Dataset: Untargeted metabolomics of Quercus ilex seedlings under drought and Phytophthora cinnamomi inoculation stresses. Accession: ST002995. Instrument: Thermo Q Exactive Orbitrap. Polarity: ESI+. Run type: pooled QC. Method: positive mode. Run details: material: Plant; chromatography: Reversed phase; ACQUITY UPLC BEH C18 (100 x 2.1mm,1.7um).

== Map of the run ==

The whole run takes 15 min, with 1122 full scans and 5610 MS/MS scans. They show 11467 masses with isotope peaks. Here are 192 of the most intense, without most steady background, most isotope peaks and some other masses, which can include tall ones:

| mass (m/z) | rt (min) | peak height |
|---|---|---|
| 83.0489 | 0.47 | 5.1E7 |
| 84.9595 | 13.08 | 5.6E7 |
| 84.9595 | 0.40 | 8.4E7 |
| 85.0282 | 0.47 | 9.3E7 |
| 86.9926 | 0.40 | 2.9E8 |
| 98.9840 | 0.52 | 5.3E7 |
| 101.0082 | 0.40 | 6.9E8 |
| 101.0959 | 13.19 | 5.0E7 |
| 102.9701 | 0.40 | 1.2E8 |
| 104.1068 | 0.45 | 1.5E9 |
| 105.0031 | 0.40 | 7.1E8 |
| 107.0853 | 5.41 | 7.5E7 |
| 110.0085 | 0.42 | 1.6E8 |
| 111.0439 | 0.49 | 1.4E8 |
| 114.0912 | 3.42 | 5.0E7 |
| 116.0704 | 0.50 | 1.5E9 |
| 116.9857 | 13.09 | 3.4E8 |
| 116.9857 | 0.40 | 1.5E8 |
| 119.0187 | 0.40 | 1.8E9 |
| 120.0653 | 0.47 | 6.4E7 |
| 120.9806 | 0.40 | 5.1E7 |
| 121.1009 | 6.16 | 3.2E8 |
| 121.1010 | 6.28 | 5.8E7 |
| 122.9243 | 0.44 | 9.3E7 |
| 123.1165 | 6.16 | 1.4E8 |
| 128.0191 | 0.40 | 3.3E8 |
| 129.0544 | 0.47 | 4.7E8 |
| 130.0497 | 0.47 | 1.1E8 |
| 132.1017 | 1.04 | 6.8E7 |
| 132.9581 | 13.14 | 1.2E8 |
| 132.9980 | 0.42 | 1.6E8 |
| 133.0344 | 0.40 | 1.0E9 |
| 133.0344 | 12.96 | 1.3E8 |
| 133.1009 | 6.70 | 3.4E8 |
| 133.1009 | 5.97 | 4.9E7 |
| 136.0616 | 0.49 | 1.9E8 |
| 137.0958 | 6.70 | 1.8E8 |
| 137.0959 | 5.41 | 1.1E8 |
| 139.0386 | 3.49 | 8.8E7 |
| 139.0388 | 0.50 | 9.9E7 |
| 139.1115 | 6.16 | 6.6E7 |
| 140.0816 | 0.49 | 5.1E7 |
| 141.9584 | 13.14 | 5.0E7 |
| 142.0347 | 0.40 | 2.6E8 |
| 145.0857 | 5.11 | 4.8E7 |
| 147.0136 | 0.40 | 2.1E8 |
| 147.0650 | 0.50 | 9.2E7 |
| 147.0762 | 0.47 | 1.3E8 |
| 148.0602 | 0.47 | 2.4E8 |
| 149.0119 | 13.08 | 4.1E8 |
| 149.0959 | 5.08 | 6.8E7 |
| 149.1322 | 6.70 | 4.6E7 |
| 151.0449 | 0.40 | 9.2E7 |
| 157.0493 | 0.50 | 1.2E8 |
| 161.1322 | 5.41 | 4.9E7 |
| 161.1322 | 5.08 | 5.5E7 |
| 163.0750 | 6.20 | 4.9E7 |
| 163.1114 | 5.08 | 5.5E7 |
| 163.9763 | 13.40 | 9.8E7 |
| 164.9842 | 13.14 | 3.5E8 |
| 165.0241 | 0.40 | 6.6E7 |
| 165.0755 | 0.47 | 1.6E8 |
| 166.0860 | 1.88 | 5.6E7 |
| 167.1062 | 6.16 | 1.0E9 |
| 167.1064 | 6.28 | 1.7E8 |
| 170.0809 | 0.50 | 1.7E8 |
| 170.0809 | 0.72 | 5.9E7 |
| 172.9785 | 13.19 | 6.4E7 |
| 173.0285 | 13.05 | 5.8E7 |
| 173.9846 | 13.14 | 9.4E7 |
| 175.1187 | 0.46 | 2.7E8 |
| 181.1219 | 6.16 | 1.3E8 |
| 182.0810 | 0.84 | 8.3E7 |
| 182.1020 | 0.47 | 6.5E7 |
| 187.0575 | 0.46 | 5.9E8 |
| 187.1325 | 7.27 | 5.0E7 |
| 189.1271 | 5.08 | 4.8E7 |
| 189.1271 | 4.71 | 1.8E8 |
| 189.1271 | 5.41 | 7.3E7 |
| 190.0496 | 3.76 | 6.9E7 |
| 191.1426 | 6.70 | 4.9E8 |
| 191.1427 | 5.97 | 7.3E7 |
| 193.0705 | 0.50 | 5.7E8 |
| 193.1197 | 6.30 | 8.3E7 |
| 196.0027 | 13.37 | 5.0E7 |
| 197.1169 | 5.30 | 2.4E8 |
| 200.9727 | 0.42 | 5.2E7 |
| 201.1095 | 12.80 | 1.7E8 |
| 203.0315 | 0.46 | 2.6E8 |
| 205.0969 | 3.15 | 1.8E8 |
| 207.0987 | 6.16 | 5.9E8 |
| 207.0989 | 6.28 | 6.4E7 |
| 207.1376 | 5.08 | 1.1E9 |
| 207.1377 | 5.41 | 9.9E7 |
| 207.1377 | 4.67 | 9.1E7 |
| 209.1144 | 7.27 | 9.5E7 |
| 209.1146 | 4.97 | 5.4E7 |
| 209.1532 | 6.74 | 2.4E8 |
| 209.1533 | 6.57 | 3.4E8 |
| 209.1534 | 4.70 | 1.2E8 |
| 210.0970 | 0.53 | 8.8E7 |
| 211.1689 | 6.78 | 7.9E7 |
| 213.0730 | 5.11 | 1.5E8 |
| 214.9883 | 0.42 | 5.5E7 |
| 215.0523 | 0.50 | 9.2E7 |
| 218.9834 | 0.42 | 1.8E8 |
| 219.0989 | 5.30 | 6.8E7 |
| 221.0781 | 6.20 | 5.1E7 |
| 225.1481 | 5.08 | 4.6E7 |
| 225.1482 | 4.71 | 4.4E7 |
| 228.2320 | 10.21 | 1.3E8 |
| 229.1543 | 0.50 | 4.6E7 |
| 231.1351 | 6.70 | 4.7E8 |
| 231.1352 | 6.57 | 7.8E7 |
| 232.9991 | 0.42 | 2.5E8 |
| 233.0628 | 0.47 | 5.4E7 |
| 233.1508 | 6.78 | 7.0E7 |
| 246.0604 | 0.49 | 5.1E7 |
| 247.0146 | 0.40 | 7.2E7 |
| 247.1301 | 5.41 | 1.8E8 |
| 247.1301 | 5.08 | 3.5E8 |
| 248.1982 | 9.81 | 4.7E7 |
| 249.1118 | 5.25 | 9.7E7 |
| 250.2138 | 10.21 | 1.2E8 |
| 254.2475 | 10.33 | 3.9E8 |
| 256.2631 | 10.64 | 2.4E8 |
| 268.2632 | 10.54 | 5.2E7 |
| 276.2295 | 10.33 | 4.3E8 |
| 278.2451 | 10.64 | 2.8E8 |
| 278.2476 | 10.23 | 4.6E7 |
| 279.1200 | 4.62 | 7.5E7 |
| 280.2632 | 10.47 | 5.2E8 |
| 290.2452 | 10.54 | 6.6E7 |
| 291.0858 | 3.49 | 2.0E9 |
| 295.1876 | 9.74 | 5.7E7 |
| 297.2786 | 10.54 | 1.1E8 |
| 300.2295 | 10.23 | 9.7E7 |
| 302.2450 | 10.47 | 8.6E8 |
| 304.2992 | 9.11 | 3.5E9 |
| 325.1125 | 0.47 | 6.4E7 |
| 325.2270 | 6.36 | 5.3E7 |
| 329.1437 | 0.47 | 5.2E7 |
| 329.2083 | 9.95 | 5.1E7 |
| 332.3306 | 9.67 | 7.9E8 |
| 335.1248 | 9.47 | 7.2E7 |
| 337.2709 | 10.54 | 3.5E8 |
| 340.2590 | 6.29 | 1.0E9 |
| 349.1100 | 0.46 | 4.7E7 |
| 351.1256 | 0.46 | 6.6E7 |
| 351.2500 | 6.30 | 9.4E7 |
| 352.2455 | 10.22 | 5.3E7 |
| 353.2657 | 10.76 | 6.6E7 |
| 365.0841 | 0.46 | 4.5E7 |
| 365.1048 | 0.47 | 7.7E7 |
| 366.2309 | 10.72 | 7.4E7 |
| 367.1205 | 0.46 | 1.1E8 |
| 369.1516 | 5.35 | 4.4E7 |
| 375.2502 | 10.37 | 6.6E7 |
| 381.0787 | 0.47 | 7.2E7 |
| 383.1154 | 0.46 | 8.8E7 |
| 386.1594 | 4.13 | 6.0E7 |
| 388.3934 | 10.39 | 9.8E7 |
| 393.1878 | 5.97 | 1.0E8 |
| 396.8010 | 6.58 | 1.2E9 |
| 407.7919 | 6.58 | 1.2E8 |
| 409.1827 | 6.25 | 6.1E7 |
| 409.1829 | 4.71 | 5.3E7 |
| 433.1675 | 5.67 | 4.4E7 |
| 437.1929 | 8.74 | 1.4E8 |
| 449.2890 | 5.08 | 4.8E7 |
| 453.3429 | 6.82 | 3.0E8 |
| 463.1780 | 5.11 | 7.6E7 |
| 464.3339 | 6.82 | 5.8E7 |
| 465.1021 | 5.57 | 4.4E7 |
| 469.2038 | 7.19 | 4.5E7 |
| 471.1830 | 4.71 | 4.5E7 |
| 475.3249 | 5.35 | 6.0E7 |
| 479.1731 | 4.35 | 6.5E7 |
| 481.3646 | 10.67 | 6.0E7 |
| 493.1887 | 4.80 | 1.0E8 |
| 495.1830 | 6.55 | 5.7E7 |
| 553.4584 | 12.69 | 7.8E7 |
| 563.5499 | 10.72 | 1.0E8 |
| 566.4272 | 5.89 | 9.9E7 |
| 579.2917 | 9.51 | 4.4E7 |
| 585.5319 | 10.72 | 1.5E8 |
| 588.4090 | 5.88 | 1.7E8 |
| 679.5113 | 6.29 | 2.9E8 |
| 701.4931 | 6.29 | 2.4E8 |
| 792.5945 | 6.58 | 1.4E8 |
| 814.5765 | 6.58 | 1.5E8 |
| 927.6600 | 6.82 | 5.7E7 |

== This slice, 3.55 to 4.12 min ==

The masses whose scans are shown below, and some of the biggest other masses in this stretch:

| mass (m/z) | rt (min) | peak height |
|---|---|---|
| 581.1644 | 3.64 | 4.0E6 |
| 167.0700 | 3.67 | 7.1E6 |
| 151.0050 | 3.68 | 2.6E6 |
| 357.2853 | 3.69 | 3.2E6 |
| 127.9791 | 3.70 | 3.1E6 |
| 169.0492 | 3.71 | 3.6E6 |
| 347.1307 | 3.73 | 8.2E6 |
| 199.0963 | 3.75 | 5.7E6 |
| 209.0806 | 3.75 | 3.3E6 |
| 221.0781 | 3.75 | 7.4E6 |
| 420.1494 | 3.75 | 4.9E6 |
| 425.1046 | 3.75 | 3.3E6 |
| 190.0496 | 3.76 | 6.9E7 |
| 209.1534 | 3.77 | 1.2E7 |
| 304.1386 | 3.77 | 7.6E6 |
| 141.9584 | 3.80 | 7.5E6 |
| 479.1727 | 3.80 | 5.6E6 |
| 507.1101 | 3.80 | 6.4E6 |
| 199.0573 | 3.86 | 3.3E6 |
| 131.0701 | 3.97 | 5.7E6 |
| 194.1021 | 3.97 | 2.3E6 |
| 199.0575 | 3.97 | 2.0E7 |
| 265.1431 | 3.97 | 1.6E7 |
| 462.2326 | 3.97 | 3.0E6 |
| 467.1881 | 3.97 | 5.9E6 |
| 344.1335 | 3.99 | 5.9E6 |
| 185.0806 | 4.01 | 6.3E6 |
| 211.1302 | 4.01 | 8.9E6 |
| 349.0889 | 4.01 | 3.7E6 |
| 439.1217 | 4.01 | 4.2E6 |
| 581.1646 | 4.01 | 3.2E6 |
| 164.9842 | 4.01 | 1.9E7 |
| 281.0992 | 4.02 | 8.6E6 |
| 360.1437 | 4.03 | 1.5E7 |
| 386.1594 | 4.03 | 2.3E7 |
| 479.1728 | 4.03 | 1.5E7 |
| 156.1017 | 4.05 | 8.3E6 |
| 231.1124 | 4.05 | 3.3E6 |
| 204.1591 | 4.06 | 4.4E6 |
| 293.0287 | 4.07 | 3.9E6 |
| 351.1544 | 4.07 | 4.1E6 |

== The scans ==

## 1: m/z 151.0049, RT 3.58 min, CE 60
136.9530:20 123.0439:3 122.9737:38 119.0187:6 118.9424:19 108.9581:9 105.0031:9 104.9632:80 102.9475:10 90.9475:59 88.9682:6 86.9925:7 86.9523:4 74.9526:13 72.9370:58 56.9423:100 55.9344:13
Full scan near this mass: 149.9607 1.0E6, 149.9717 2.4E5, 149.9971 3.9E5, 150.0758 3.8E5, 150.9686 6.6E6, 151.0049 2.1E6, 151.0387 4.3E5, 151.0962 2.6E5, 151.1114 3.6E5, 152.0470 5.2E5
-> Likely inorganic or metal-containing ion. The spectrum may be mixed.

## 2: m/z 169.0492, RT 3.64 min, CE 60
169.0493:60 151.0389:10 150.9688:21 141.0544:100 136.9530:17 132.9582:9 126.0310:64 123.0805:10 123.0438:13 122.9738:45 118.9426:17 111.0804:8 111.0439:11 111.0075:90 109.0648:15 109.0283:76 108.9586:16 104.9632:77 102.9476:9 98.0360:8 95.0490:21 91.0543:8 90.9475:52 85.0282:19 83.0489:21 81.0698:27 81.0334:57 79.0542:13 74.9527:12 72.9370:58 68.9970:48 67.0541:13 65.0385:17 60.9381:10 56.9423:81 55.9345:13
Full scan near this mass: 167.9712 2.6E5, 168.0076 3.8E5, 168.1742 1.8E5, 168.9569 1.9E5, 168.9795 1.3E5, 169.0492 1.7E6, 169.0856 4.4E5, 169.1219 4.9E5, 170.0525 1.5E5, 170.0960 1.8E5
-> Likely formula C8H8O4 ([M+H]+, ion C8H9O4+).
Fragment ions: m/z 65.0385 C5H5+; m/z 67.0541 C5H7+; m/z 68.9970 C3HO2+; m/z 79.0542 C6H7+; m/z 81.0334 C5H5O+; m/z 81.0698 C6H9+; m/z 83.0489 C5H7O+; m/z 85.0282 C4H5O2+; m/z 91.0543 C7H7+; m/z 95.0490 C6H7O+; m/z 109.0283 C6H5O2+; m/z 111.0075 C5H3O3+; m/z 111.0439 C6H7O2+; m/z 123.0438 C7H7O2+; m/z 126.0310 C6H6O3+•; m/z 141.0544 C7H9O3+; m/z 151.0389 C8H7O3+; m/z 169.0493 C8H9O4+ (precursor)
Chance of each structure for C8H8O4 [M+H]+: 2,5-Dimethoxy-1,4-benzoquinone, COC1=CC(=O)C(OC)=CC1=O (0.05); 2,6-Dimethoxyquinone, COC1=CC(=O)C=C(OC)C1=O (0.05); 4,5-dimethoxycyclohexa-3,5-diene-1,2-dione, COC1=CC(=O)C(=O)C=C1OC (0.05); 3,5-dimethoxycyclohexa-3,5-diene-1,2-dione, COC1=CC(=O)C(=O)C(OC)=C1 (0.03); other (0.82)

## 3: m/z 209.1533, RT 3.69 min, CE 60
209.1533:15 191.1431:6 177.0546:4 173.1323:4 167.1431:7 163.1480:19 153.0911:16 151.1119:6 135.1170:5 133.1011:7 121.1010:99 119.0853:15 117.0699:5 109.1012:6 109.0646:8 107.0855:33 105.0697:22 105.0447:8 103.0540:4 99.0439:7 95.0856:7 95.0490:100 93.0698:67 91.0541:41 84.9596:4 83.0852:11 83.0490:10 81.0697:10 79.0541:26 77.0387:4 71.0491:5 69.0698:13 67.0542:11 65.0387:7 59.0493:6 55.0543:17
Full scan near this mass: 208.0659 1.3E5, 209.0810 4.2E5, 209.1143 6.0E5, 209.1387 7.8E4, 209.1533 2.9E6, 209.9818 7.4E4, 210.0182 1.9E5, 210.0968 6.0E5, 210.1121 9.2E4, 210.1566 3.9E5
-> Composition C13H21O2+; not identified further.
Fragment ions: m/z 55.0543 C4H7+; m/z 59.0493 C3H7O+; m/z 65.0387 C5H5+; m/z 67.0542 C5H7+; m/z 69.0698 C5H9+; m/z 71.0491 C4H7O+; m/z 79.0541 C6H7+; m/z 81.0697 C6H9+; m/z 83.0490 C5H7O+; m/z 83.0852 C6H11+; m/z 91.0541 C7H7+; m/z 93.0698 C7H9+; m/z 95.0490 C6H7O+; m/z 95.0856 C7H11+; m/z 99.0439 C5H7O2+; m/z 105.0697 C8H9+; m/z 107.0855 C8H11+; m/z 109.0646 C7H9O+; m/z 109.1012 C8H13+; m/z 119.0853 C9H11+; m/z 121.1010 C9H13+; m/z 133.1011 C10H13+; m/z 135.1170 C10H15+; m/z 151.1119 C10H15O+; m/z 153.0911 C9H13O2+; m/z 163.1480 C12H19+; m/z 167.1431 C11H19O+; m/z 191.1431 C13H19O+; m/z 209.1533 C13H21O2+ (precursor)

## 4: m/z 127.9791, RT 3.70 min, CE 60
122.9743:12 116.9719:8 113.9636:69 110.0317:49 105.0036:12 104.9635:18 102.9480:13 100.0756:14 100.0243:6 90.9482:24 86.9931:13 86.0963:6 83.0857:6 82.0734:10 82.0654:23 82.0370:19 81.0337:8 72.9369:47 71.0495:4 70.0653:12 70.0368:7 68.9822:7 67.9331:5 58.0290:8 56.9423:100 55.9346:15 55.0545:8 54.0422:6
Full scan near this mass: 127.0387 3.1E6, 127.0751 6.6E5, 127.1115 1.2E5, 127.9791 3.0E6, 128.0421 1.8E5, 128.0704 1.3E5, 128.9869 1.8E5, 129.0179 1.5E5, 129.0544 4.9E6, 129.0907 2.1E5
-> Not annotated.

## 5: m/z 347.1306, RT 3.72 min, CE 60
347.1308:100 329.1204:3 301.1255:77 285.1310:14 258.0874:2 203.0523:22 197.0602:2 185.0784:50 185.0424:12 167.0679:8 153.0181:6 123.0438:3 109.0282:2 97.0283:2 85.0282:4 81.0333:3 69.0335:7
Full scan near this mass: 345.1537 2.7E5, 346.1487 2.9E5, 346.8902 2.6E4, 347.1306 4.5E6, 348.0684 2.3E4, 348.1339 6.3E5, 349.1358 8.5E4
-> Likely formula C13H24O9 ([M+Na]+, ion C13H24NaO9+).
Fragment ions: m/z 69.0335 C4H5O+; m/z 81.0333 C5H5O+; m/z 85.0282 C4H5O2+; m/z 123.0438 C7H7O2+; m/z 153.0181 C7H5O4+; m/z 167.0679 C7H12NaO3+; m/z 185.0424 C6H10NaO5+; m/z 185.0784 C7H14NaO4+; m/z 203.0523 C6H12NaO6+; m/z 285.1310 C12H22NaO6+; m/z 301.1255 C12H22NaO7+; m/z 347.1308 C13H24NaO9+ (precursor)
Chance of each structure for C13H24O9 [M+Na]+: O=C(O)C(O)CCCCCOC1OC(CO)C(O)C(O)C1O (in silico) (0.11); other (0.89)

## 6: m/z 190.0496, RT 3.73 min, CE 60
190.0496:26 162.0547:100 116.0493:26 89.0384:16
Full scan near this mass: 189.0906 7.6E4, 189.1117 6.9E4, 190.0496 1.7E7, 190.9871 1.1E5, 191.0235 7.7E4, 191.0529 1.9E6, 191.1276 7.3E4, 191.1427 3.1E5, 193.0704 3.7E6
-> C10H7NO3, seen as [M+H]+. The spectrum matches Kynurenic acid, O=C(O)c1cc(=O)c2ccccc2[nH]1 (MSI level 2). (Organoheterocyclic compounds / Quinolines and derivatives).
Fragment ions: m/z 89.0384 C7H5+; m/z 116.0493 C8H6N+; m/z 162.0547 C9H8NO2+; m/z 190.0496 C10H8NO3+ (precursor)

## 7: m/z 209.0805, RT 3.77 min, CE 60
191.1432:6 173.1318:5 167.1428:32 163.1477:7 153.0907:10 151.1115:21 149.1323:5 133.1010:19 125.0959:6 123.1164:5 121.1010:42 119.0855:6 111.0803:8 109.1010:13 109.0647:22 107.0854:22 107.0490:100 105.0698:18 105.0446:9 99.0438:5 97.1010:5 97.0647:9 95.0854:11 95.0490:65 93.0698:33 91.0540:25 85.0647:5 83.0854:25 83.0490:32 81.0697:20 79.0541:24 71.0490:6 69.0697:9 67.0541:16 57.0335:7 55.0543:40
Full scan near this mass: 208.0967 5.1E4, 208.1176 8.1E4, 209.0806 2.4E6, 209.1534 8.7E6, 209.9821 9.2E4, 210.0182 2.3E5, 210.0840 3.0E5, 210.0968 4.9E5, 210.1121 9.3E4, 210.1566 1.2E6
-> Likely formula C11H12O4 ([M+H]+, ion C11H13O4+). The spectrum may be mixed.
Fragment ions: m/z 55.0543 C4H7+; m/z 57.0335 C3H5O+; m/z 67.0541 C5H7+; m/z 69.0697 C5H9+; m/z 71.0490 C4H7O+; m/z 79.0541 C6H7+; m/z 81.0697 C6H9+; m/z 83.0490 C5H7O+; m/z 85.0647 C5H9O+; m/z 91.0540 C7H7+; m/z 93.0698 C7H9+; m/z 95.0490 C6H7O+; m/z 95.0854 C7H11+; m/z 97.0647 C6H9O+; m/z 99.0438 C5H7O2+; m/z 105.0698 C8H9+; m/z 107.0490 C7H7O+; m/z 107.0854 C8H11+; m/z 109.0647 C7H9O+; m/z 109.1010 C8H13+; m/z 111.0803 C7H11O+; m/z 119.0855 C9H11+; m/z 121.1010 C9H13+; m/z 125.0959 C8H13O+; m/z 153.0907 C9H13O2+

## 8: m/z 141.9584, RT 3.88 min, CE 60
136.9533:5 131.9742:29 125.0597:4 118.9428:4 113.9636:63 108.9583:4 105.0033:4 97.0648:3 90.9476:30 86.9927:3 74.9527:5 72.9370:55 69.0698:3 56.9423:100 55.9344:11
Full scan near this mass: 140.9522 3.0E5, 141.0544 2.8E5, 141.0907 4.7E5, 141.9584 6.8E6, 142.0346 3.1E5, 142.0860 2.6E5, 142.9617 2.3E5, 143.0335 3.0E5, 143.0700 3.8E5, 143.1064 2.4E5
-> Likely inorganic or metal-containing ion.

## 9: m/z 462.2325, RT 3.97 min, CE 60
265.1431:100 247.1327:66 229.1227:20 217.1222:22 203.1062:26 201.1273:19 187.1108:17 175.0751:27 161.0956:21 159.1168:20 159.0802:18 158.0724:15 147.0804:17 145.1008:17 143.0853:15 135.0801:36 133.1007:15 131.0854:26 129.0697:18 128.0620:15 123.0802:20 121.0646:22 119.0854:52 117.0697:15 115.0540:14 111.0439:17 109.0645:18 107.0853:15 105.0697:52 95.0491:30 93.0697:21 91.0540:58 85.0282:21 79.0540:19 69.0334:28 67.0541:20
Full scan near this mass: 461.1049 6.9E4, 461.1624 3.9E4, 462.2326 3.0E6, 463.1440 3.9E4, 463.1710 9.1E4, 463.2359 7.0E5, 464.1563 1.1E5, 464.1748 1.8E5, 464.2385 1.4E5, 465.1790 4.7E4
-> Likely formula C21H32O10 ([M+NH4]+, ion C21H36NO10+). A better scan would help confirm this.
Fragment ions: m/z 67.0541 C5H7+; m/z 69.0334 C4H5O+; m/z 79.0540 C6H7+; m/z 85.0282 C4H5O2+; m/z 91.0540 C7H7+; m/z 93.0697 C7H9+; m/z 95.0491 C6H7O+; m/z 105.0697 C8H9+; m/z 107.0853 C8H11+; m/z 109.0645 C7H9O+; m/z 111.0439 C6H7O2+; m/z 115.0540 C9H7+; m/z 117.0697 C9H9+; m/z 119.0854 C9H11+; m/z 121.0646 C8H9O+; m/z 123.0802 C8H11O+; m/z 128.0620 C10H8+•; m/z 129.0697 C10H9+; m/z 131.0854 C10H11+; m/z 133.1007 C10H13+; m/z 135.0801 C9H11O+; m/z 143.0853 C11H11+; m/z 145.1008 C11H13+; m/z 147.0804 C10H11O+; m/z 158.0724 C11H10O+•; m/z 159.0802 C11H11O+; m/z 159.1168 C12H15+; m/z 161.0956 C11H13O+; m/z 175.0751 C11H11O2+; m/z 187.1108 C13H15O+; m/z 201.1273 C14H17O+; m/z 203.1062 C13H15O2+; m/z 217.1222 C14H17O2+; m/z 229.1227 C15H17O2+; m/z 247.1327 C15H19O3+; m/z 265.1431 C15H21O4+

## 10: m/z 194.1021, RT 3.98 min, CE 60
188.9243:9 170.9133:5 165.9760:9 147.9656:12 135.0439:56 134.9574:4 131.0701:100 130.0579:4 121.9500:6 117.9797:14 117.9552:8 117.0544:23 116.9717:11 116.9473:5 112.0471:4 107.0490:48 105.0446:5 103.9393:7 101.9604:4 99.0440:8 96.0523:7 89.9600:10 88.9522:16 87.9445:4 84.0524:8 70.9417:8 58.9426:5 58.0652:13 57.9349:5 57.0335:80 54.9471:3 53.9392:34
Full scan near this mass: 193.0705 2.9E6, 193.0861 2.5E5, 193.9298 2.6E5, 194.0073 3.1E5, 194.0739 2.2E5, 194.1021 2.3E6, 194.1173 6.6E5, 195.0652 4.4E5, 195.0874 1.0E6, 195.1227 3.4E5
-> Likely formula C7H12O5 ([M+NH4]+, ion C7H16NO5+).
Fragment ions: m/z 57.0335 C3H5O+; m/z 99.0440 C5H7O2+; m/z 117.0544 C5H9O3+; m/z 131.0701 C6H11O3+

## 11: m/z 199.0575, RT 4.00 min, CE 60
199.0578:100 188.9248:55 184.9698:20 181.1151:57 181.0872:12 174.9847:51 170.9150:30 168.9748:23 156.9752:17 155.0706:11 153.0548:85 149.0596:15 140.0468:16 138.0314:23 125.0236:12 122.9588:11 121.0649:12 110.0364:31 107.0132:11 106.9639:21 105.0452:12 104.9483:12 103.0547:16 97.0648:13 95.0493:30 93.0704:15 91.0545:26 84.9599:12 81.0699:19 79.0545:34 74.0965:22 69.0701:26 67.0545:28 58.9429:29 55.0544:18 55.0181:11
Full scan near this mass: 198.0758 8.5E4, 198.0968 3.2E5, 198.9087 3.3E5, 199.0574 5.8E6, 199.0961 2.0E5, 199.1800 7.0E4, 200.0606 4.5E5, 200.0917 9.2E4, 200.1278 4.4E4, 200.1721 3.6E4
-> Appears at about the same time as scan 10, and the two masses fit one molecule, C7H12O5, as [M+NH4]+ there and [M+Na]+ here. The ion is then C7H12NaO5+.

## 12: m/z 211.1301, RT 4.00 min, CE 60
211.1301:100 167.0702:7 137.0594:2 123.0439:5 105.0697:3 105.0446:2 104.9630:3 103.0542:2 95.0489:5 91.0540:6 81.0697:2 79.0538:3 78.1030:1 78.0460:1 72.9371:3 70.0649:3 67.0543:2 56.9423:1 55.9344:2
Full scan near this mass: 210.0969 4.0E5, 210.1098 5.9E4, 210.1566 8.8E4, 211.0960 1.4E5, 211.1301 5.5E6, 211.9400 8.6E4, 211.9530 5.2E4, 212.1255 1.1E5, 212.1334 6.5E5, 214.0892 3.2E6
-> Unassigned.

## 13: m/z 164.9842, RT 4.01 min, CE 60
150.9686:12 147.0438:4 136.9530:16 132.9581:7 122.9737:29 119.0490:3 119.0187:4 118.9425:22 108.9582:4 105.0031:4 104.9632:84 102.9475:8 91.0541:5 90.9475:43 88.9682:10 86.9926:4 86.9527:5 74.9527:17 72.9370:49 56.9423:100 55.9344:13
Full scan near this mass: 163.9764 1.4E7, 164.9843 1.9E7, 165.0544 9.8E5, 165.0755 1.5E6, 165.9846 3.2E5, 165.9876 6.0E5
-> Likely inorganic or metal-containing ion.

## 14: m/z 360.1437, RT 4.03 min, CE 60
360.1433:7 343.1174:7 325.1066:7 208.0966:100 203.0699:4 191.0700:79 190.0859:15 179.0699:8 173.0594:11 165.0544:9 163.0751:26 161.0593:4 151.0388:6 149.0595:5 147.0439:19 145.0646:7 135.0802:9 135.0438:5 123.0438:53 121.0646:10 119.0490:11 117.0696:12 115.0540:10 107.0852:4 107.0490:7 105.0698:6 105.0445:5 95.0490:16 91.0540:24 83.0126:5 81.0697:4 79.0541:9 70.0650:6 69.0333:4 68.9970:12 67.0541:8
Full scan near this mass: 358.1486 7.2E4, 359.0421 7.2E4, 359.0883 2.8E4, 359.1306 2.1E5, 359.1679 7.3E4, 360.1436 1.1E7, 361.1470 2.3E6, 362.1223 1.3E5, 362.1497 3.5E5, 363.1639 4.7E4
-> Likely formula C19H21NO6 ([M+H]+, ion C19H22NO6+). Class: Flavonoids.
Fragment ions: m/z 67.0541 C5H7+; m/z 68.9970 C3HO2+; m/z 70.0650 C4H8N+; m/z 79.0541 C6H7+; m/z 81.0697 C6H9+; m/z 83.0126 C4H3O2+; m/z 91.0540 C7H7+; m/z 95.0490 C6H7O+; m/z 105.0698 C8H9+; m/z 107.0490 C7H7O+; m/z 115.0540 C9H7+; m/z 117.0696 C9H9+; m/z 119.0490 C8H7O+; m/z 121.0646 C8H9O+; m/z 123.0438 C7H7O2+; m/z 135.0438 C8H7O2+; m/z 135.0802 C9H11O+; m/z 145.0646 C10H9O+; m/z 147.0439 C9H7O2+; m/z 149.0595 C9H9O2+; m/z 151.0388 C8H7O3+; m/z 163.0751 C10H11O2+; m/z 165.0544 C9H9O3+; m/z 173.0594 C11H9O2+; m/z 179.0699 C10H11O3+; m/z 190.0859 C11H12NO2+; m/z 191.0700 C11H11O3+; m/z 208.0966 C11H14NO3+; m/z 325.1066 C19H17O5+; m/z 343.1174 C19H19O6+; m/z 360.1433 C19H22NO6+ (precursor)
Chance of each structure for C19H21NO6 [M+H]+: Oc1ccc(C2Oc3cc(O)c(C4CCCN4)c(O)c3CC2O)cc1O (in silico) (0.12); Oc1ccc(C2Oc3c(c(O)cc(O)c3C3CCCN3)CC2O)cc1O (in silico) (0.06); other (0.82)

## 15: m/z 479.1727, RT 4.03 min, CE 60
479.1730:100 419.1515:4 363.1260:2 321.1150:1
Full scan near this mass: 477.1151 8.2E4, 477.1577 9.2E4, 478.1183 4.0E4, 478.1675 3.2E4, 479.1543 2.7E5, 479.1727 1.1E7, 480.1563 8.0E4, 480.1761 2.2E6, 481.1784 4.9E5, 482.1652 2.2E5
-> Likely formula C18H32O13 ([M+Na]+, ion C18H32NaO13+).
Fragment ions: m/z 321.1150 C11H22NaO9+; m/z 363.1260 C13H24NaO10+; m/z 419.1515 C16H28NaO11+; m/z 479.1730 C18H32NaO13+ (precursor)

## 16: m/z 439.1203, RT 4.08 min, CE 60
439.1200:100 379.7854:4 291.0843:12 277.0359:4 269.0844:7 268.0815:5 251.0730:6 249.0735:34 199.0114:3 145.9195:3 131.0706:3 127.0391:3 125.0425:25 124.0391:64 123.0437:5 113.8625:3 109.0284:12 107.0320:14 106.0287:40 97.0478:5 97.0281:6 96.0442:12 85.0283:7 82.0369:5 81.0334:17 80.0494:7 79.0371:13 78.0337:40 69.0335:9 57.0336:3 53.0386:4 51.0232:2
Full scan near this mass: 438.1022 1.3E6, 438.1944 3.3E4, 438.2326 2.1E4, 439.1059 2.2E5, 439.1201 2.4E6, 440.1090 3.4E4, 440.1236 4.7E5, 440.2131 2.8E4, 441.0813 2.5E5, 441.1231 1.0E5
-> Ion formula probably C18H24NaO11+. A better scan would help confirm this.

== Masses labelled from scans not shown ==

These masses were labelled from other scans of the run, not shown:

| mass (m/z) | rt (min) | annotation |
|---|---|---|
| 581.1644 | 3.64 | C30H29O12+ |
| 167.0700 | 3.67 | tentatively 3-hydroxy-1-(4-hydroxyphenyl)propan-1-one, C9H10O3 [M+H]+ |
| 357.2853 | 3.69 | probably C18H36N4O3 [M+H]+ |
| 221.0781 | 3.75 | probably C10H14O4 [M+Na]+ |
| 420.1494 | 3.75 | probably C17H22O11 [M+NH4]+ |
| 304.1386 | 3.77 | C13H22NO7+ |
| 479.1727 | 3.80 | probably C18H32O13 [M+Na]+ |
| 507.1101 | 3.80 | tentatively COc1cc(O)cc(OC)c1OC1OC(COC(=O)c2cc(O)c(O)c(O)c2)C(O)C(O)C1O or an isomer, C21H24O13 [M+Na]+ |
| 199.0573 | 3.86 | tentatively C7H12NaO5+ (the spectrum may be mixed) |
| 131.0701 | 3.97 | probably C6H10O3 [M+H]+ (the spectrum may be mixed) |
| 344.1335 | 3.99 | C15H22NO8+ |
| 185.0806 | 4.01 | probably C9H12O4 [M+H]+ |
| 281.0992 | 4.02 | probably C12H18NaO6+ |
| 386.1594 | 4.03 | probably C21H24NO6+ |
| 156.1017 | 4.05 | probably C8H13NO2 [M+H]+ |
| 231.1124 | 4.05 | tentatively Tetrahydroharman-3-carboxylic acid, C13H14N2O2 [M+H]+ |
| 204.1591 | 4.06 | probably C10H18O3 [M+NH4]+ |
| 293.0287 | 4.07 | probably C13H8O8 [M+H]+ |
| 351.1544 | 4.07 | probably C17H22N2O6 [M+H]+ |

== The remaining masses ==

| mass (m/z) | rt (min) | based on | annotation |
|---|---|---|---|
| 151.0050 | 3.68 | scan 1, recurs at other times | probably an inorganic or metal-containing ion (perhaps background, or a peak's tail) |
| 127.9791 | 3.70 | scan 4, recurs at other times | unlabelled (perhaps background, or a peak's tail) |
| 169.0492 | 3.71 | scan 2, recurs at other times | probably C8H8O4 [M+H]+ (perhaps background, or a peak's tail) |
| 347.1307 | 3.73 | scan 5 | probably C13H24O9 [M+Na]+ |
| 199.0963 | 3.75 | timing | probably [M+H]+ of the molecule that gives 221.0781 (C10H14O4) |
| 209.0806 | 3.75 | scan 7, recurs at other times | probably C11H12O4 [M+H]+ (the spectrum may be mixed) (perhaps background, or a peak's tail) |
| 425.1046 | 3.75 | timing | probably [M+Na]+ of the molecule that gives 420.1494 (C17H22O11) |
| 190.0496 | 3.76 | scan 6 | putatively Kynurenic acid, C10H7NO3 [M+H]+ |
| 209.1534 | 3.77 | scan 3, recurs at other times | C13H21O2+ (perhaps background, or a peak's tail) |
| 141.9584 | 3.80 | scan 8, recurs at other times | probably an inorganic or metal-containing ion (perhaps background, or a peak's tail) |
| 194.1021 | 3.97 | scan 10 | probably C7H12O5 [M+NH4]+ |
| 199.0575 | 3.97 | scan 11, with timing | probably [M+Na]+ of the molecule that gives 194.1021 (C7H12O5) |
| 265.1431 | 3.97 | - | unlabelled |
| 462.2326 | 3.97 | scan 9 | probably C21H32O10 [M+NH4]+ |
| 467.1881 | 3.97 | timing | probably [M+Na]+ of the molecule that gives 462.2326 (C21H32O10) |
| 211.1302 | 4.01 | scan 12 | unlabelled |
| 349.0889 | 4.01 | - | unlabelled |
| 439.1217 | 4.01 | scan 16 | tentatively C18H24NaO11+ |
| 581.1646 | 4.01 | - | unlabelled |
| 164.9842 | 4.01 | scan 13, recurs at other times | probably an inorganic or metal-containing ion (perhaps background, or a peak's tail) |
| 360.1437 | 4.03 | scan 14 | probably C19H21NO6 [M+H]+ |
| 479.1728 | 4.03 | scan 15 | probably C18H32O13 [M+Na]+ |

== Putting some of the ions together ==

- At 3.75 min, 2 masses probably come from one molecule, C10H14O4: 221.0781 [M+Na]+ and 199.0963 [M+H]+.
- At 3.75 min, 2 masses probably come from one molecule, C17H22O11: 420.1494 [M+NH4]+ and 425.1046 [M+Na]+.
- At 3.97 min, 2 masses probably come from one molecule, C21H32O10: 462.2326 [M+NH4]+ and 467.1881 [M+Na]+.
- At 3.97 min, 2 masses probably come from one molecule, C7H12O5: 194.1021 [M+NH4]+ and 199.0575 [M+Na]+.